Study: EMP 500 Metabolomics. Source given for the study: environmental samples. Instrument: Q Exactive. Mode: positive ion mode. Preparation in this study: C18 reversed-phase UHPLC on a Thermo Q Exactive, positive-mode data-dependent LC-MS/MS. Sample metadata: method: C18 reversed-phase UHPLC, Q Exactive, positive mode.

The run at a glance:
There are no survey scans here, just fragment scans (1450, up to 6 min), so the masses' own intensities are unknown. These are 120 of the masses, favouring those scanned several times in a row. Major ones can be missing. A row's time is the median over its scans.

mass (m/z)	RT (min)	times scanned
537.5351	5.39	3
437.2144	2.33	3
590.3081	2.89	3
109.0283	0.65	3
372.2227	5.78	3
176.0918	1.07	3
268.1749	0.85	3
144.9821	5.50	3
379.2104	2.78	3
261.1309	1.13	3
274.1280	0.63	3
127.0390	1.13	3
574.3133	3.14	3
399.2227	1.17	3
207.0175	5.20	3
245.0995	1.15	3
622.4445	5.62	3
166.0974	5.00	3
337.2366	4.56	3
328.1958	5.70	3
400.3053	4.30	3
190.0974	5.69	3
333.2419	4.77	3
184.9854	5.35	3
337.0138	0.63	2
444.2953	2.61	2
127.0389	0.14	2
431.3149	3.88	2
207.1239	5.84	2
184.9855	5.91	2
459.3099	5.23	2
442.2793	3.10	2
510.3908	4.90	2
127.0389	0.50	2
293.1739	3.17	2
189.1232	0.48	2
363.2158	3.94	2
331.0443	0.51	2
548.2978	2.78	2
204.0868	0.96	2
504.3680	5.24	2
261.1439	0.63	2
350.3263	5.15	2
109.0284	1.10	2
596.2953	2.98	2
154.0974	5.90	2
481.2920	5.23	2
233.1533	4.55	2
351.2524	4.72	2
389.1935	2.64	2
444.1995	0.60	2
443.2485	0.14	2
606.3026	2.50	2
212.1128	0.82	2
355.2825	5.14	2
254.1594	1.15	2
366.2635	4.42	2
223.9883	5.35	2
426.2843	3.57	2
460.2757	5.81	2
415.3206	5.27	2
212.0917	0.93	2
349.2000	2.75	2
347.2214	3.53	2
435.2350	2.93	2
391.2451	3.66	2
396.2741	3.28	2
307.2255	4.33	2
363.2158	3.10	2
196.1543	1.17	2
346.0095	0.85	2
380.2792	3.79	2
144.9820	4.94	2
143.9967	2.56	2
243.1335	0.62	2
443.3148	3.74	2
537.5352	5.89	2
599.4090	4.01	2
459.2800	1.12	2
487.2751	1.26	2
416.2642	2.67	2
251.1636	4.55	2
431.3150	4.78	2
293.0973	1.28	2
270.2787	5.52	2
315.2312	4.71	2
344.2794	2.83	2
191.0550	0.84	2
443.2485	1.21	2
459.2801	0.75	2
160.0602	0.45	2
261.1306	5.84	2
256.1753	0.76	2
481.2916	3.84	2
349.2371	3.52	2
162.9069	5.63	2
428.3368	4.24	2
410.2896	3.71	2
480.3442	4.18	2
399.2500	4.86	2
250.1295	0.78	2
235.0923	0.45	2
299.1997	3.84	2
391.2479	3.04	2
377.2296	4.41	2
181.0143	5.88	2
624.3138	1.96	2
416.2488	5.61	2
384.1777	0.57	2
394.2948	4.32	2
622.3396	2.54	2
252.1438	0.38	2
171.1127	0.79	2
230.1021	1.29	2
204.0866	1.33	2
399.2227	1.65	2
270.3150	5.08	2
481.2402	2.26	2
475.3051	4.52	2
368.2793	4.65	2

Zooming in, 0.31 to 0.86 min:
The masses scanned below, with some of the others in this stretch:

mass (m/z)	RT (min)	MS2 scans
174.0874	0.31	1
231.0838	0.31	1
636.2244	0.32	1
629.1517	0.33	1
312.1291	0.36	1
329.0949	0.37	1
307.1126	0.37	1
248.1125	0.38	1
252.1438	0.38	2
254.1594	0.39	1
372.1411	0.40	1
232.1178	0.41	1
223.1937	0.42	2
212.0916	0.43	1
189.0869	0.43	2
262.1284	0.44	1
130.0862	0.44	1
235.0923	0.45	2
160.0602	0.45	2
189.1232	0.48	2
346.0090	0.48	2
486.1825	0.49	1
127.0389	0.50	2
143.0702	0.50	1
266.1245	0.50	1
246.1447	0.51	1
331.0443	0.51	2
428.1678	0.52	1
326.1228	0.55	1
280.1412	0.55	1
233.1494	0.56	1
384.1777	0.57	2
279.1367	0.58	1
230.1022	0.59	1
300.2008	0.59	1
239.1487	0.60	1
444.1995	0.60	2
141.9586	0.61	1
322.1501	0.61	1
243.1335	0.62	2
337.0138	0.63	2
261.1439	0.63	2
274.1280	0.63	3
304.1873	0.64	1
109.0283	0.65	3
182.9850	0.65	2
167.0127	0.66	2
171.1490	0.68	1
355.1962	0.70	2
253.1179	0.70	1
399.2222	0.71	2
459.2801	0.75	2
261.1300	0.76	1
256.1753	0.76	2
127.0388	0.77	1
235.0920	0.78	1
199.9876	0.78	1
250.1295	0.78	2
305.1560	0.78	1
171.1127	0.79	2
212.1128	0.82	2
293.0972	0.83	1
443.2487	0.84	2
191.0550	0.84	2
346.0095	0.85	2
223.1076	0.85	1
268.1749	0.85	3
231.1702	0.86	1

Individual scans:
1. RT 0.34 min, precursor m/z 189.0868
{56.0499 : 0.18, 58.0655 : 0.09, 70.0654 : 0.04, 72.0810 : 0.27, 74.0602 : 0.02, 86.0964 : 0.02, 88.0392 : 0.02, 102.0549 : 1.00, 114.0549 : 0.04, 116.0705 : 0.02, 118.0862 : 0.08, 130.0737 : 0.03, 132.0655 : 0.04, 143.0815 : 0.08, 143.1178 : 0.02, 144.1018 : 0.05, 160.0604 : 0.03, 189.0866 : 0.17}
Composition C7H13N2O4+; not identified further. May be an in-source fragment.
Assigned peaks: 56.0499 C3H6N+ loss of C4H7NO4; 58.0655 C3H8N+ loss of C4H5NO4; 70.0654 C4H8N+ loss of C3H5NO4; 72.0810 C4H10N+ loss of C3H3NO4; 102.0549 C4H8NO2+ loss of C3H5NO2; 114.0549 C5H8NO2+ loss of C2H5NO2; 118.0862 C5H12NO2+ loss of C2HNO2; 132.0655 C5H10NO3+ loss of C2H3NO; 143.0815 C6H11N2O2+ loss of CH2O2; 189.0866 precursor

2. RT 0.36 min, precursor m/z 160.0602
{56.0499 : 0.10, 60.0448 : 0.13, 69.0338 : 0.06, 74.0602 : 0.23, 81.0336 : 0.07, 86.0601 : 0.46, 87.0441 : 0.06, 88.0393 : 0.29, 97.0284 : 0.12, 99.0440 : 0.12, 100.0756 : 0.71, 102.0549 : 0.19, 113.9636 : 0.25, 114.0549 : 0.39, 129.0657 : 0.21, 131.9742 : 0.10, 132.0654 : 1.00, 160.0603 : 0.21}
Composition C6H10NO4+; not identified further. Likely class: Carboxylic acids and derivatives. May be an in-source fragment.
Assigned peaks: 56.0499 C3H6N+ loss of C3H4O4; 60.0448 C2H6NO+ loss of C4H4O3; 69.0338 C4H5O+ loss of C2H5NO3; 74.0602 C3H8NO+ loss of C3H2O3; 81.0336 C5H5O+ loss of CH5NO3; 86.0601 C4H8NO+ loss of C2H2O3; 87.0441 C4H7O2+ loss of C2H3NO2; 88.0393 C3H6NO2+ loss of C3H4O2; 97.0284 C5H5O2+ loss of CH5NO2; 99.0440 C5H7O2+ loss of CH3NO2; 102.0549 C4H8NO2+ loss of C2H2O2; 114.0549 C5H8NO2+ loss of CH2O2; 132.0654 C5H10NO3+ loss of CO; 160.0603 precursor

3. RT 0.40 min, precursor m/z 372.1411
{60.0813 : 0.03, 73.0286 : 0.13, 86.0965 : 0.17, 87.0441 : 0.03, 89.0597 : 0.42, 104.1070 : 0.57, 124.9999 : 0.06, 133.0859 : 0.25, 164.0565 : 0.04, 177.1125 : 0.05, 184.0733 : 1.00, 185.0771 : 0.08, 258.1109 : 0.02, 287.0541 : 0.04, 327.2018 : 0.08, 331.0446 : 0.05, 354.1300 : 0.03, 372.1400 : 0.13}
Ion C13H27NO9P+, likely [M+H]+ of C13H26NO9P; structure open.
Assigned peaks: 73.0286 C3H5O2+; 86.0965 C5H12N+; 89.0597 C4H9O2+; 104.1070 C5H14NO+; 124.9999 C2H6O4P+; 133.0859 C6H13O3+; 177.1125 C8H17O4+ loss of C5H10NO5P; 184.0733 C5H15NO4P+ loss of C8H12O5; 372.1400 precursor

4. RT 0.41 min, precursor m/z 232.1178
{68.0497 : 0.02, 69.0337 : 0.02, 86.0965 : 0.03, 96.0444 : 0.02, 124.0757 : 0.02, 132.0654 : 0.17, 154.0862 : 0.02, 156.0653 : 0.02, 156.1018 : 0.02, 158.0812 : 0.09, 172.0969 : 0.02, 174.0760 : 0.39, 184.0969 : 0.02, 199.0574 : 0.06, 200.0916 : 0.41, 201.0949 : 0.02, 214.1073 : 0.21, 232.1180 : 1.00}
Composition C10H18NO5+; not identified further.
Assigned peaks: 68.0497 C4H6N+ loss of C6H12O5; 86.0965 C5H12N+ loss of C5H6O5; 96.0444 C5H6NO+ loss of C5H12O4; 132.0654 C5H10NO3+ loss of C5H8O2; 154.0862 C8H12NO2+ loss of C2H6O3; 156.0653 C7H10NO3+ loss of C3H8O2; 156.1018 C8H14NO2+ loss of C2H4O3; 158.0812 C7H12NO3+ loss of C3H6O2; 172.0969 C8H14NO3+ loss of C2H4O2; 174.0760 C7H12NO4+ loss of C3H6O; 184.0969 C9H14NO3+ loss of CH4O2; 200.0916 C9H14NO4+ loss of CH4O; 214.1073 C10H16NO4+ loss of H2O; 232.1180 precursor

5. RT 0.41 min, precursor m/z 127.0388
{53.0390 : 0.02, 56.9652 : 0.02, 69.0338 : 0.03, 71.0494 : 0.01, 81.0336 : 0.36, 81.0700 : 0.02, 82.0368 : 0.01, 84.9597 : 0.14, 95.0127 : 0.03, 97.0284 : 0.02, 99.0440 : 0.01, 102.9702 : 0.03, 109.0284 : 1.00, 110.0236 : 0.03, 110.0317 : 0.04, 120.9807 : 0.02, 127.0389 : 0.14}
Composition C6H7O3+; not identified further.
Assigned peaks: 81.0336 C5H5O+ loss of CH2O2; 109.0284 C6H5O2+ loss of H2O; 127.0389 precursor

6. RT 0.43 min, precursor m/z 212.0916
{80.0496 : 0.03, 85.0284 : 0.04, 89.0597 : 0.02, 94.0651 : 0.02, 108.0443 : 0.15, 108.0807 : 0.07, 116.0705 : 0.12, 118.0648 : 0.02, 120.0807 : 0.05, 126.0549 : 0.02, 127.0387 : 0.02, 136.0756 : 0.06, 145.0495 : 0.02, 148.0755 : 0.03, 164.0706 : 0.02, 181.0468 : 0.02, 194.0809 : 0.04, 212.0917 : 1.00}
Precursor ion composition C10H14NO4+; no structure assigned.
Assigned peaks: 80.0496 C5H6N+ loss of C5H8O4; 85.0284 C4H5O2+ loss of C6H9NO2; 89.0597 C4H9O2+ loss of C6H5NO2; 94.0651 C6H8N+ loss of C4H6O4; 108.0443 C6H6NO+ loss of C4H8O3; 108.0807 C7H10N+ loss of C3H4O4; 116.0705 C5H10NO2+ loss of C5H4O2; 118.0648 C8H8N+ loss of C2H6O4; 120.0807 C8H10N+ loss of C2H4O4; 126.0549 C6H8NO2+ loss of C4H6O2; 127.0387 C6H7O3+ loss of C4H7NO; 136.0756 C8H10NO+ loss of C2H4O3; 145.0495 C6H9O4+ loss of C4H5N; 148.0755 C9H10NO+ loss of CH2O2 + H2O; 164.0706 C9H10NO2+ loss of CH4O2; 194.0809 C10H12NO3+ loss of H2O; 212.0917 precursor

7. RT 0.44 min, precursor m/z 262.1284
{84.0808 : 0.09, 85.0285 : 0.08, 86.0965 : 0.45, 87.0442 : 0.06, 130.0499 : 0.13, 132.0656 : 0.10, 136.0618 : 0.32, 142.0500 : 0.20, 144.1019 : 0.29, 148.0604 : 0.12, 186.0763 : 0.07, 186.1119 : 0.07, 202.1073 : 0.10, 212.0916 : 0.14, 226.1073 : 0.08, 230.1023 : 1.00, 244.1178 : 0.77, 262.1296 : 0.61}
Ion C11H20NO6+, likely [M+H]+ of C11H19NO6; structure open.
Assigned peaks: 84.0808 C5H10N+ loss of C6H10O6; 85.0285 C4H5O2+ loss of C7H15NO4; 86.0965 C5H12N+ loss of C6H8O6; 87.0442 C4H7O2+ loss of C7H13NO4; 130.0499 C5H8NO3+ loss of C6H12O3; 132.0656 C5H10NO3+ loss of C6H10O3; 142.0500 C6H8NO3+ loss of C5H12O3; 144.1019 C7H14NO2+ loss of C4H6O4; 148.0604 C5H10NO4+ loss of C6H10O2; 186.0763 C8H12NO4+ loss of C3H8O2; 186.1119 C9H16NO3+ loss of C2H4O3; 202.1073 C9H16NO4+ loss of C2H4O2; 212.0916 C10H14NO4+; 226.1073 C11H16NO4+ loss of 2 H2O; 230.1023 C10H16NO5+ loss of CH4O; 244.1178 C11H18NO5+ loss of H2O; 262.1296 precursor

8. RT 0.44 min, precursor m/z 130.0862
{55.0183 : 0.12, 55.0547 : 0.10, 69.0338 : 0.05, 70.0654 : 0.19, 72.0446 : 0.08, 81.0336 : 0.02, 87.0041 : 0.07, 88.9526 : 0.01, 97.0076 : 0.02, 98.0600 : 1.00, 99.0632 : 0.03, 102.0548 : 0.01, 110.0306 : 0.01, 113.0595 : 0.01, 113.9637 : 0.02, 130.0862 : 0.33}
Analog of Methyl aminolevulinate (COC(=O)CCC(=O)CN); mass difference -15.9949, -O. 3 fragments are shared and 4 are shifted. Ion C6H12NO2+, neutral C6H11NO2. Treat the relationship as a lead only.
Assigned peaks: 55.0183 C3H3O+ loss of C3H9NO; 69.0338 C4H5O+ loss of C2H7NO; 70.0654 C4H8N+ loss of C2H4O2; 72.0446 C3H6NO+ loss of C3H6O; 81.0336 C5H5O+; 98.0600 C5H8NO+ loss of CH4O; 113.0595 C6H9O2+ loss of NH3; 130.0862 precursor

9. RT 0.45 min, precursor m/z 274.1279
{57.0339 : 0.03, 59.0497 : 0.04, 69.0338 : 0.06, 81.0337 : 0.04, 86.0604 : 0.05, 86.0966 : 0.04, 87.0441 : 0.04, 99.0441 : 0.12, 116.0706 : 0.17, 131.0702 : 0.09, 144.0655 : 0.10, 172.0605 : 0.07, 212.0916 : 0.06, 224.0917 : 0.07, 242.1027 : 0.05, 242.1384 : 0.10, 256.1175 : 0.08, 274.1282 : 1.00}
Best ion formula, uncertain: C12H20NO6+. A better scan would help confirm this.
Assigned peaks: 57.0339 C3H5O+; 59.0497 C3H7O+; 69.0338 C4H5O+; 81.0337 C5H5O+ loss of C7H15NO5; 86.0604 C4H8NO+ loss of C8H12O5; 86.0966 C5H12N+ loss of C7H8O6; 87.0441 C4H7O2+ loss of C8H13NO4; 99.0441 C5H7O2+ loss of C7H13NO4; 116.0706 C5H10NO2+ loss of C7H10O4; 131.0702 C6H11O3+ loss of C6H9NO3; 144.0655 C6H10NO3+ loss of C6H10O3; 172.0605 C7H10NO4+ loss of C5H10O2; 212.0916 C10H14NO4+ loss of C2H6O2; 224.0917 C11H14NO4+; 242.1027 C11H16NO5+ loss of CH4O; 256.1175 C12H18NO5+ loss of H2O; 274.1282 precursor

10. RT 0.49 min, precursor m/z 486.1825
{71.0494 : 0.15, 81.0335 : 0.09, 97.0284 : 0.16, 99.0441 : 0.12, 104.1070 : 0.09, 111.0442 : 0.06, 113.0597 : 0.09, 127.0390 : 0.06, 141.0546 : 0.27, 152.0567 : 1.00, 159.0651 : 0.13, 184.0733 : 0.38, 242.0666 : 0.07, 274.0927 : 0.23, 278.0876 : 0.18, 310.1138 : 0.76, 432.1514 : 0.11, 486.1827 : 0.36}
Precursor loses 3 H2O to 432.1514. Fragments with one fitting formula: 141.0546 C7H9O3+, 127.0390 C6H7O3+, 113.0597 C6H9O2+, 111.0442 C6H7O2+, 104.1070 C5H14NO+, 99.0441 C5H7O2+, 97.0284 C5H5O2+, 81.0335 C5H5O+, 71.0494 C4H7O+.

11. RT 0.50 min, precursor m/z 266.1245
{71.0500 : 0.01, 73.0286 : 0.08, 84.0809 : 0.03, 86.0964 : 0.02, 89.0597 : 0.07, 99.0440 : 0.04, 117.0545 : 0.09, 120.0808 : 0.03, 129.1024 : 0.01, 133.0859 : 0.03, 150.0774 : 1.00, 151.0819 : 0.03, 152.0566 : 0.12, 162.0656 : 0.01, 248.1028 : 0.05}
Ion C11H16N5O3+, likely [M+H]+ of C11H15N5O3; structure open.
Assigned peaks: 73.0286 C3H5O2+ loss of C8H11N5O; 117.0545 C5H9O3+ loss of C6H7N5; 150.0774 C6H8N5+ loss of C5H8O3; 152.0566 C5H6N5O+ loss of C6H10O2

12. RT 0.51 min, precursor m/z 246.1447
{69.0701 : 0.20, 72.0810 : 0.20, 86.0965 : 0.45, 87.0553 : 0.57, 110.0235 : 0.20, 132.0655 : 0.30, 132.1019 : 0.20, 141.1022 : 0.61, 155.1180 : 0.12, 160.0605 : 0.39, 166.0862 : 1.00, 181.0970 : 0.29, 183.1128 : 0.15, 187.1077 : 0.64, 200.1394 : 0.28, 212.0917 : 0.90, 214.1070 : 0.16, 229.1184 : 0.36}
Ion C10H20N3O4+, likely [M+H]+ of C10H19N3O4; structure open. Likely class: Carboxylic acids and derivatives.
Candidates for C10H19N3O4 [M+H]+, with the chance of each: Asparaginyl-Isoleucine, CCC(C)C(NC(=O)C(N)CC(N)=O)C(=O)O, p=0.18; Asn-Leu, CC(C)CC(NC(=O)C(N)CC(N)=O)C(=O)O, p=0.04; none of these, p=0.78
Assigned peaks: 69.0701 C5H9+ loss of C5H11N3O4; 72.0810 C4H10N+ loss of C6H10N2O4; 86.0965 C5H12N+ loss of C5H8N2O4; 87.0553 C3H7N2O+ loss of C7H13NO3; 110.0235 C5H4NO2+; 132.0655 C5H10NO3+ loss of C5H10N2O; 132.1019 C6H14NO2+ loss of C4H6N2O2; 141.1022 C7H13N2O+ loss of C3H7NO3; 155.1180 C8H15N2O+ loss of C2H5NO3; 160.0605 C6H10NO4+ loss of C4H10N2; 166.0862 C9H12NO2+; 181.0970 C9H13N2O2+; 183.1128 C9H15N2O2+ loss of CH5NO2; 187.1077 C8H15N2O3+ loss of C2H5NO; 200.1394 C9H18N3O2+ loss of CH2O2; 229.1184 C10H17N2O4+ loss of NH3

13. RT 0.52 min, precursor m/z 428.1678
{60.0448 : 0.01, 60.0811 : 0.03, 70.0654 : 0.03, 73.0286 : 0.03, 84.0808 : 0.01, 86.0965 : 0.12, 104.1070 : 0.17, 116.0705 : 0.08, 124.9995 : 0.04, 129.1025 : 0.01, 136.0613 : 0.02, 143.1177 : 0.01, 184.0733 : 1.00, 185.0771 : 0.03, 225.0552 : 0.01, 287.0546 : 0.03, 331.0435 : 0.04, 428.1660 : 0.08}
Ion C16H31NO10P+, likely [M+H]+ of C16H30NO10P; structure open. Likely class: Glycerophospholipids.
Candidates for C16H30NO10P [M+H]+, with the chance of each: CC(=O)OC(COC(=O)CCCCC(=O)O)COP(=O)([O-])OCC[N+](C)(C)C (in silico), p=0.05; CC(=O)OCC(COP(=O)([O-])OCC[N+](C)(C)C)OC(=O)CCCCC(=O)O (in silico), p=0.04; C[N+](C)(C)CCOP(=O)([O-])OCC(OC(=O)CCCCCCC(=O)O)C(=O)O (in silico), p=0.03; none of these, p=0.88
Assigned peaks: 86.0965 C5H12N+; 104.1070 C5H14NO+; 116.0705 C5H10NO2+; 124.9995 C2H6O4P+; 184.0733 C5H15NO4P+; 428.1660 precursor

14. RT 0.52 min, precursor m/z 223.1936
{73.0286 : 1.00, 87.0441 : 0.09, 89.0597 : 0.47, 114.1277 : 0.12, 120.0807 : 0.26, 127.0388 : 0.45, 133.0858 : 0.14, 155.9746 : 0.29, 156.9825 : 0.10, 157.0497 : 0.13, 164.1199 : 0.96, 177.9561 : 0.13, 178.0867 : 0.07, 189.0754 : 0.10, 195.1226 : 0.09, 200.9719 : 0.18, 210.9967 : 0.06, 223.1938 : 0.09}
Precursor loses C3H9N to 164.1199. Fragments with one fitting formula: 114.1277 C7H16N+.

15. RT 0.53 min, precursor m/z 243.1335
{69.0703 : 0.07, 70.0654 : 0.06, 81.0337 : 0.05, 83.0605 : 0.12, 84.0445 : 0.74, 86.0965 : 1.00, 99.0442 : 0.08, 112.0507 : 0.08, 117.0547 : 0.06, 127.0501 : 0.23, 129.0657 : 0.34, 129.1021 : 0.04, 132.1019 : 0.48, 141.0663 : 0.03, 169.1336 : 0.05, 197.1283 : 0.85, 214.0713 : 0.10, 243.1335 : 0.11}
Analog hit: Pyroglutamylvaline | CC(C)C(NC(=O)C1CCC(=O)N1)C(=O)O | [M+H]+ | delta +14.0157 | +CH2. (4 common, 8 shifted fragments) Formula C11H18N2O4, [M+H]+. Treat the relationship as a lead only.
Assigned peaks: 69.0703 C5H9+ loss of C6H10N2O4; 70.0654 C4H8N+ loss of C7H11NO4; 84.0445 C4H6NO+ loss of C7H13NO3; 86.0965 C5H12N+ loss of C6H7NO4; 129.0657 C5H9N2O2+ loss of C6H10O2; 132.1019 C6H14NO2+ loss of C5H5NO2; 169.1336 C9H17N2O+ loss of C2H2O3; 197.1283 C10H17N2O2+ loss of CH2O2; 243.1335 precursor

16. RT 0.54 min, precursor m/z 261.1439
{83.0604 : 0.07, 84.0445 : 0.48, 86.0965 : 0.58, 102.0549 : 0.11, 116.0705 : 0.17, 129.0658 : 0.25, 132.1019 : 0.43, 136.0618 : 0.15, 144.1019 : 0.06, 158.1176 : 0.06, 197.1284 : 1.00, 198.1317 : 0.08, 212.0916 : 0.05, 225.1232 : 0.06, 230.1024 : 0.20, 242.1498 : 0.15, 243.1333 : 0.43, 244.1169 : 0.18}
Ion C11H21N2O5+, likely [M+H]+ of C11H20N2O5; structure open. Likely class: Carboxylic acids and derivatives.
Candidates for C11H20N2O5 [M+H]+, with the chance of each: glutamylisoleucine, CCC(C)C(NC(=O)C(N)CCC(=O)O)C(=O)O, p=0.43; Glu-Leu, CC(C)CC(NC(=O)C(N)CCC(=O)O)C(=O)O, p=0.03; gamma-Glu-Ile, CCC(C)C(NC(=O)CCC(N)C(=O)O)C(=O)O, p=0.03; none of these, p=0.51
Assigned peaks: 83.0604 C4H7N2+ loss of C7H14O5; 84.0445 C4H6NO+ loss of C7H15NO4; 86.0965 C5H12N+ loss of C6H9NO5; 102.0549 C4H8NO2+ loss of C7H13NO3; 116.0705 C5H10NO2+ loss of C6H11NO3; 129.0658 C5H9N2O2+ loss of C6H12O3; 132.1019 C6H14NO2+ loss of C5H7NO3; 144.1019 C7H14NO2+ loss of C4H7NO3; 158.1176 C8H16NO2+ loss of C3H5NO3; 197.1284 C10H17N2O2+ loss of CH2O2 + H2O; 212.0916 C10H14NO4+; 225.1232 C11H17N2O3+ loss of 2 H2O; 230.1024 C10H16NO5+ loss of CH5N; 243.1333 C11H19N2O4+ loss of H2O; 244.1169 C11H18NO5+ loss of NH3

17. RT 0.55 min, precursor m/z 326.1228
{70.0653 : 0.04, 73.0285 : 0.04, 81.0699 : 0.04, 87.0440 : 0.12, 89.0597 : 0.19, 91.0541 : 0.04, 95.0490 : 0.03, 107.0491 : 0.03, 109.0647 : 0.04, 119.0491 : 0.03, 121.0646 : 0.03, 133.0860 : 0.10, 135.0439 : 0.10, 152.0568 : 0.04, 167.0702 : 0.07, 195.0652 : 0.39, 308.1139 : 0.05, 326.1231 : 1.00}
Composition C15H20NO7+; not identified further.
Assigned peaks: 70.0653 C4H8N+; 73.0285 C3H5O2+; 81.0699 C6H9+; 87.0440 C4H7O2+; 89.0597 C4H9O2+; 91.0541 C7H7+; 95.0490 C6H7O+; 107.0491 C7H7O+; 109.0647 C7H9O+; 119.0491 C8H7O+; 121.0646 C8H9O+; 133.0860 C6H13O3+ loss of C9H7NO4; 135.0439 C8H7O2+ loss of C7H13NO5; 167.0702 C9H11O3+ loss of C6H9NO4; 195.0652 C10H11O4+ loss of C5H9NO3; 308.1139 C15H18NO6+ loss of H2O; 326.1231 precursor

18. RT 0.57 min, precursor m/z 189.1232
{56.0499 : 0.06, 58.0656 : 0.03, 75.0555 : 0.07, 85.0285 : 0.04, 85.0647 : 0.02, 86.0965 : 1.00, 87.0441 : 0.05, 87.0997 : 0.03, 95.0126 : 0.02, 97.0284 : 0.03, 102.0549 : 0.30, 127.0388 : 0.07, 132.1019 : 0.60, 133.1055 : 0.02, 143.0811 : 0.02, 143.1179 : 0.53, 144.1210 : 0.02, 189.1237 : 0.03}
Ion C8H17N2O3+, likely [M+H]+ of C8H16N2O3; structure open. Likely class: Carboxylic acids and derivatives.
Candidates for C8H16N2O3 [M+H]+, with the chance of each: Gly-Ile, CCC(C)C(NC(=O)CN)C(=O)O, p=0.14; Gly-Leu, CC(C)CC(NC(=O)CN)C(=O)O, p=0.07; none of these, p=0.79
Assigned peaks: 56.0499 C3H6N+ loss of C5H11NO3; 75.0555 C2H7N2O+ loss of C6H10O2; 86.0965 C5H12N+ loss of C3H5NO3; 87.0441 C4H7O2+ loss of C4H10N2O; 102.0549 C4H8NO2+ loss of C4H9NO; 132.1019 C6H14NO2+ loss of C2H3NO; 143.1179 C7H15N2O+ loss of CH2O2; 189.1237 precursor

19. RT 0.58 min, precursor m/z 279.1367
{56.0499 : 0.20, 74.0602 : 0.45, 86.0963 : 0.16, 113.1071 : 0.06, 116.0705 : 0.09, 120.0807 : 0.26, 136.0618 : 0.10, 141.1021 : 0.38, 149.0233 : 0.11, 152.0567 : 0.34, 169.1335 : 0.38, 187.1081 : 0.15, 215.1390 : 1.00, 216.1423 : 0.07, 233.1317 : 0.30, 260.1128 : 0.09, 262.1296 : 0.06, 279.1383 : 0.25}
Ion C11H23N2O4S+, likely [M+H]+ of C11H22N2O4S; structure open. Likely class: Carboxylic acids and derivatives.
Candidates for C11H22N2O4S [M+H]+, with the chance of each: CC(C)CC(NC(=O)C(N)CCS(C)=O)C(=O)O (in silico), p=0.09; CCC(C)C(NC(=O)C(N)CCS(C)=O)C(=O)O (in silico), p=0.07; none of these, p=0.84
Assigned peaks: 56.0499 C3H6N+; 74.0602 C3H8NO+; 86.0963 C5H12N+ loss of C6H11NO4S; 113.1071 C6H13N2+ loss of C5H10O4S; 116.0705 C5H10NO2+ loss of C6H13NO2S; 120.0807 C8H10N+; 141.1021 C7H13N2O+ loss of C4H10O3S; 149.0233 C8H5O3+; 169.1335 C9H17N2O+ loss of C2H6O3S; 187.1081 C8H15N2O3+ loss of C3H8OS; 215.1390 C10H19N2O3+ loss of CH4OS; 233.1317 C10H21N2O2S+ loss of CH2O2; 279.1383 precursor

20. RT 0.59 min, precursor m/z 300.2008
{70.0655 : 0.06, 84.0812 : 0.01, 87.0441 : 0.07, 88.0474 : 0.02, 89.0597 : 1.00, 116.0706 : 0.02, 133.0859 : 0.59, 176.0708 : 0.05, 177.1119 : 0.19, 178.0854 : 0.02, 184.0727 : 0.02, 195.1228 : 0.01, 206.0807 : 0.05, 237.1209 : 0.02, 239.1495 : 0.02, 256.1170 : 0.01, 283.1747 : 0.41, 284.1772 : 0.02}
Best structure, with high confidence: Hexaethylene glycol, OCCOCCOCCOCCOCCOCCO (C12H26O7, [M+NH4]+). Likely class: Organooxygen compounds.
Candidates for C12H26O7 [M+NH4]+, with the chance of each: Hexaethylene glycol, OCCOCCOCCOCCOCCOCCO, p=0.93; none of these, p=0.07
Assigned peaks: 87.0441 C4H7O2+; 89.0597 C4H9O2+ (*CCOCCO); 133.0859 C6H13O3+ (*CCOCCOCCO); 283.1747 C12H27O7+ loss of NH3

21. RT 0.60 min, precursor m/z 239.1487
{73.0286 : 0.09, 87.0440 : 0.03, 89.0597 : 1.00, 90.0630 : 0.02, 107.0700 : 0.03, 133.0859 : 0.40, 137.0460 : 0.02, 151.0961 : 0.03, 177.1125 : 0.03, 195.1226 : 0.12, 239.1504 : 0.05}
Composition C10H23O6+; not identified further. Likely class: Organooxygen compounds. May be an in-source fragment.
Assigned peaks: 73.0286 C3H5O2+; 89.0597 C4H9O2+ loss of C6H14O4; 133.0859 C6H13O3+ loss of C4H10O3; 195.1226 C8H19O5+ loss of C2H4O; 239.1504 precursor

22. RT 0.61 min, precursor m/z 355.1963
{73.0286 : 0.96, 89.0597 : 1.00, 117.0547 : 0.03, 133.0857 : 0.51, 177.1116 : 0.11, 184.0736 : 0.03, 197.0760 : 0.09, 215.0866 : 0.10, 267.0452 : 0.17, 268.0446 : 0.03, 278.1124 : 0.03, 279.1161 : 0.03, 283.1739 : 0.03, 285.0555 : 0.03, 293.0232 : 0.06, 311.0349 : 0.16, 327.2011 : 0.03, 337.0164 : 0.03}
Ion C15H31O9+, likely [M+H]+ of C15H30O9; structure open. Likely class: Carboxylic acids and derivatives.
Candidates for C15H30O9 [M+H]+, with the chance of each: O=COCCOCCOCCOCCOCCOCCOCCO (in silico), p=0.22; none of these, p=0.78
Assigned peaks: 73.0286 C3H5O2+; 89.0597 C4H9O2+; 133.0857 C6H13O3+; 177.1116 C8H17O4+ loss of C7H14O5

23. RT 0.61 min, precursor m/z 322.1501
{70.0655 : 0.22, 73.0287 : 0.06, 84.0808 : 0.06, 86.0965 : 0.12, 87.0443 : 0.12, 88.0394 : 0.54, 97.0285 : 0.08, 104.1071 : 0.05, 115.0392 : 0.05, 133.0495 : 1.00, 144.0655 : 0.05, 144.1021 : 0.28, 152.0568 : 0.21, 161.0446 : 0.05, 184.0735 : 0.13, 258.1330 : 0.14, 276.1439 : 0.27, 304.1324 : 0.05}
Ion C13H24NO8+, likely [M+H]+ of C13H23NO8; structure open. Likely class: Carboxylic acids and derivatives.
Assigned peaks: 70.0655 C4H8N+; 73.0287 C3H5O2+; 84.0808 C5H10N+; 86.0965 C5H12N+; 87.0443 C4H7O2+; 88.0394 C3H6NO2+; 97.0285 C5H5O2+; 104.1071 C5H14NO+; 115.0392 C5H7O3+; 133.0495 C5H9O4+ loss of C8H15NO4; 144.0655 C6H10NO3+ loss of C7H14O5; 144.1021 C7H14NO2+ loss of C6H10O6; 161.0446 C6H9O5+ loss of C7H15NO3; 258.1330 C12H20NO5+ loss of CH2O2 + H2O; 276.1439 C12H22NO6+ loss of CH2O2

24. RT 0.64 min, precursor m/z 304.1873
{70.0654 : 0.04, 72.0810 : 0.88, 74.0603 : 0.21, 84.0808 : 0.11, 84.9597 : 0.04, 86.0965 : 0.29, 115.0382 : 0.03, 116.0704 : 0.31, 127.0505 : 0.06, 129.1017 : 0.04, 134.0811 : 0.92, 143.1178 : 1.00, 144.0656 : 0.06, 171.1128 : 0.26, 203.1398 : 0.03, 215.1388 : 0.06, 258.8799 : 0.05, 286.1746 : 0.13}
Ion C13H26N3O5+, likely [M+H]+ of C13H25N3O5; structure open.
Assigned peaks: 70.0654 C4H8N+; 72.0810 C4H10N+; 74.0603 C3H8NO+; 84.0808 C5H10N+; 86.0965 C5H12N+; 116.0704 C5H10NO2+ loss of C8H16N2O3; 127.0505 C5H7N2O2+ loss of C8H19NO3; 134.0811 C5H12NO3+ loss of C8H14N2O2; 143.1178 C7H15N2O+ loss of C6H11NO4; 144.0656 C6H10NO3+ loss of C7H16N2O2; 171.1128 C8H15N2O2+ loss of C5H11NO3; 215.1388 C10H19N2O3+ loss of C3H7NO2

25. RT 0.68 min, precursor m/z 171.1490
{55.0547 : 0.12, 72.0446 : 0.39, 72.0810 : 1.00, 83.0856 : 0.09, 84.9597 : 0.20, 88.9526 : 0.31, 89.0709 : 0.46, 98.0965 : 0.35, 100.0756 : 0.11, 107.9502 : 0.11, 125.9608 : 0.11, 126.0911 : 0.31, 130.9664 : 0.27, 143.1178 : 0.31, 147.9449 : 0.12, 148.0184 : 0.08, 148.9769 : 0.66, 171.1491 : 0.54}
Ion C9H19N2O+, likely [M+H]+ of C9H18N2O; structure open.
Assigned peaks: 55.0547 C4H7+ loss of C5H12N2O; 72.0446 C3H6NO+ loss of C6H13N; 72.0810 C4H10N+ loss of C5H9NO; 83.0856 C6H11+ loss of C3H8N2O; 89.0709 C3H9N2O+ loss of C6H10; 98.0965 C6H12N+ loss of C3H7NO; 100.0756 C5H10NO+ loss of C4H9N; 126.0911 C7H12NO+ loss of C2H7N; 143.1178 C7H15N2O+ loss of C2H4; 171.1491 precursor

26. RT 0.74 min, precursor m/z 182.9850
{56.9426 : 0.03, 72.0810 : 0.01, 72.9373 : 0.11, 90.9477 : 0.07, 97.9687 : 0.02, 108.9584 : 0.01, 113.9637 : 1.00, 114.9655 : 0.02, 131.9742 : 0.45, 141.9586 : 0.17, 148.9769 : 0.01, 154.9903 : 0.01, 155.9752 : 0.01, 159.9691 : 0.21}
Likely inorganic or metal-containing ion.

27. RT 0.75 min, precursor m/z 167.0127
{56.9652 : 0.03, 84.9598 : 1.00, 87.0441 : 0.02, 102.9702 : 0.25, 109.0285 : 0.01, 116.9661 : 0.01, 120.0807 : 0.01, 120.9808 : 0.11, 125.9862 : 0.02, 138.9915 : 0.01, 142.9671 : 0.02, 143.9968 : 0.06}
Likely inorganic or metal-containing ion.

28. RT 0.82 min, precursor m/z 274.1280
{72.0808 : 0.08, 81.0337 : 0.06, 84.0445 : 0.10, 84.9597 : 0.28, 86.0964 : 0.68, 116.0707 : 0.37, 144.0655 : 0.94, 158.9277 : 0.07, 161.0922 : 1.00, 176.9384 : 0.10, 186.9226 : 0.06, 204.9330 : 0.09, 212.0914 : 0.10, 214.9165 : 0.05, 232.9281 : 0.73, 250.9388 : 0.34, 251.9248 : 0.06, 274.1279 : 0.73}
Composition C12H20NO6+; not identified further. A better scan would help confirm this.

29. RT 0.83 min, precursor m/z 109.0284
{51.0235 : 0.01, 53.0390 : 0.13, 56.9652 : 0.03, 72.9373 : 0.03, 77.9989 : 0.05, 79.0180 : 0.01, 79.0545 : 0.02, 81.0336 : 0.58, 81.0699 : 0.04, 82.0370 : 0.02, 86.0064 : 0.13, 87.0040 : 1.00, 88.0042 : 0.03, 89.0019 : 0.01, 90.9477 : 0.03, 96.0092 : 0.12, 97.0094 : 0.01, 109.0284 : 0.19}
Composition C6H5O2+; not identified further. Some main peaks are unassigned, so the spectrum may be mixed.

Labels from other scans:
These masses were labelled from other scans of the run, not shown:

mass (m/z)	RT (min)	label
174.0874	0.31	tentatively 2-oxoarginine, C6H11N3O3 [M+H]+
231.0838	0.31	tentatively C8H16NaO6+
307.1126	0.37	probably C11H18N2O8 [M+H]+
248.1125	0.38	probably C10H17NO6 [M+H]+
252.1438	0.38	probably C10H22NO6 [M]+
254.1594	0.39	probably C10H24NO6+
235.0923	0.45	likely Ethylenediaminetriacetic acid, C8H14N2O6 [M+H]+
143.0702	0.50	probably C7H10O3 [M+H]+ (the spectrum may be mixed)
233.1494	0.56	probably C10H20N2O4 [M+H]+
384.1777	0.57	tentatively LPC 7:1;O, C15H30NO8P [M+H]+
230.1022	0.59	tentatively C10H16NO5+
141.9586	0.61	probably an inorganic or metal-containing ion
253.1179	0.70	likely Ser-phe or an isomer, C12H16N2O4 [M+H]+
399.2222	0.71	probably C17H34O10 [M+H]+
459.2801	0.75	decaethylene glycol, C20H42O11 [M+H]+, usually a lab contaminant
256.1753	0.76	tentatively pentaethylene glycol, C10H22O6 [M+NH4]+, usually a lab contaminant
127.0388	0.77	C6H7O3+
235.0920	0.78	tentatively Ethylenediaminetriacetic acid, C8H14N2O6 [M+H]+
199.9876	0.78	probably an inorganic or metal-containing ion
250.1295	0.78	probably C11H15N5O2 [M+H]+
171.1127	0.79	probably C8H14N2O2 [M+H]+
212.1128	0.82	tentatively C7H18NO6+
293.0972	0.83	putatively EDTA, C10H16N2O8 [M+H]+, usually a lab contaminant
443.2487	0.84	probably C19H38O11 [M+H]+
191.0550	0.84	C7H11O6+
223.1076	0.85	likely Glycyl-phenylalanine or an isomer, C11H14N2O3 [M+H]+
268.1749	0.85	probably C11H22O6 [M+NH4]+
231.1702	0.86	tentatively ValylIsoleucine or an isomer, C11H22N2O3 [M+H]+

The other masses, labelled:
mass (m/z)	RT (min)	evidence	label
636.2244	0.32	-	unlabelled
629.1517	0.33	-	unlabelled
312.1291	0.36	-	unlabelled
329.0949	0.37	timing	probably [M+Na]+ of the molecule that gives 307.1126 (C11H18N2O8)
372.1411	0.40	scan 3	probably C13H26NO9P [M+H]+
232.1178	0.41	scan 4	C10H18NO5+
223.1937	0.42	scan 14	unlabelled
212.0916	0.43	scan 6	C10H14NO4+
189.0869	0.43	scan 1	C7H13N2O4+
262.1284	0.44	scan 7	probably C11H19NO6 [M+H]+
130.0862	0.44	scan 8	C6H12NO2+
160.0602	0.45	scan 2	C6H10NO4+
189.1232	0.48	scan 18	probably C8H16N2O3 [M+H]+
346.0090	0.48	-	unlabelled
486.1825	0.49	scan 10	unlabelled
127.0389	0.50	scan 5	C6H7O3+
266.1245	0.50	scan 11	probably C11H15N5O3 [M+H]+
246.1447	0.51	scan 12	probably C10H19N3O4 [M+H]+
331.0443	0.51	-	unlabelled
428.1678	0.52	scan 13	probably C16H30NO10P [M+H]+
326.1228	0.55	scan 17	C15H20NO7+
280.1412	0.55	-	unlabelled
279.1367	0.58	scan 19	probably C11H22N2O4S [M+H]+
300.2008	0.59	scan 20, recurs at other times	Hexaethylene glycol, C12H26O7 [M+NH4]+, usually a lab contaminant (perhaps background, or a peak's tail)
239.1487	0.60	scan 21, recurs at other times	C10H23O6+ (perhaps background, or a peak's tail)
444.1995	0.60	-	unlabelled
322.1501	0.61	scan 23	probably C13H23NO8 [M+H]+
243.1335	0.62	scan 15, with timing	probably [M+H-H2O]+ of the molecule that gives 261.1439 (C11H20N2O5)
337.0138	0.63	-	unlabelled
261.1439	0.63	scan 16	probably C11H20N2O5 [M+H]+
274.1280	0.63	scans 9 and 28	tentatively C12H20NO6+
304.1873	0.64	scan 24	probably C13H25N3O5 [M+H]+
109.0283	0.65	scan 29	probably C6H5O2+ (the spectrum may be mixed)
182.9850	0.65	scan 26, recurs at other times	probably an inorganic or metal-containing ion (perhaps background, or a peak's tail)
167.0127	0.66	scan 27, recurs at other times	probably an inorganic or metal-containing ion (perhaps background, or a peak's tail)
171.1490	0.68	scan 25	probably C9H18N2O [M+H]+
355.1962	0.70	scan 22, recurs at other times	probably C15H30O9 [M+H]+ (perhaps background, or a peak's tail)
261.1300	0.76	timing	probably [M+Na]+ of the molecule that gives 256.1753 (tentatively pentaethylene glycol), usually a lab contaminant
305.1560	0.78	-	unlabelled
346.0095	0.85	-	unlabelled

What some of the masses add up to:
- At 0.37 min, 2 masses probably come from one molecule, C11H18N2O8: 307.1126 [M+H]+ and 329.0949 [M+Na]+.
- At 0.63 min, 2 masses probably come from one molecule, C11H20N2O5: 261.1439 [M+H]+ and 243.1335 [M+H-H2O]+.
- At 0.76 min, 2 masses probably come from one molecule, tentatively pentaethylene glycol (C10H22O6), usually a lab contaminant: 256.1753 [M+NH4]+ and 261.1300 [M+Na]+.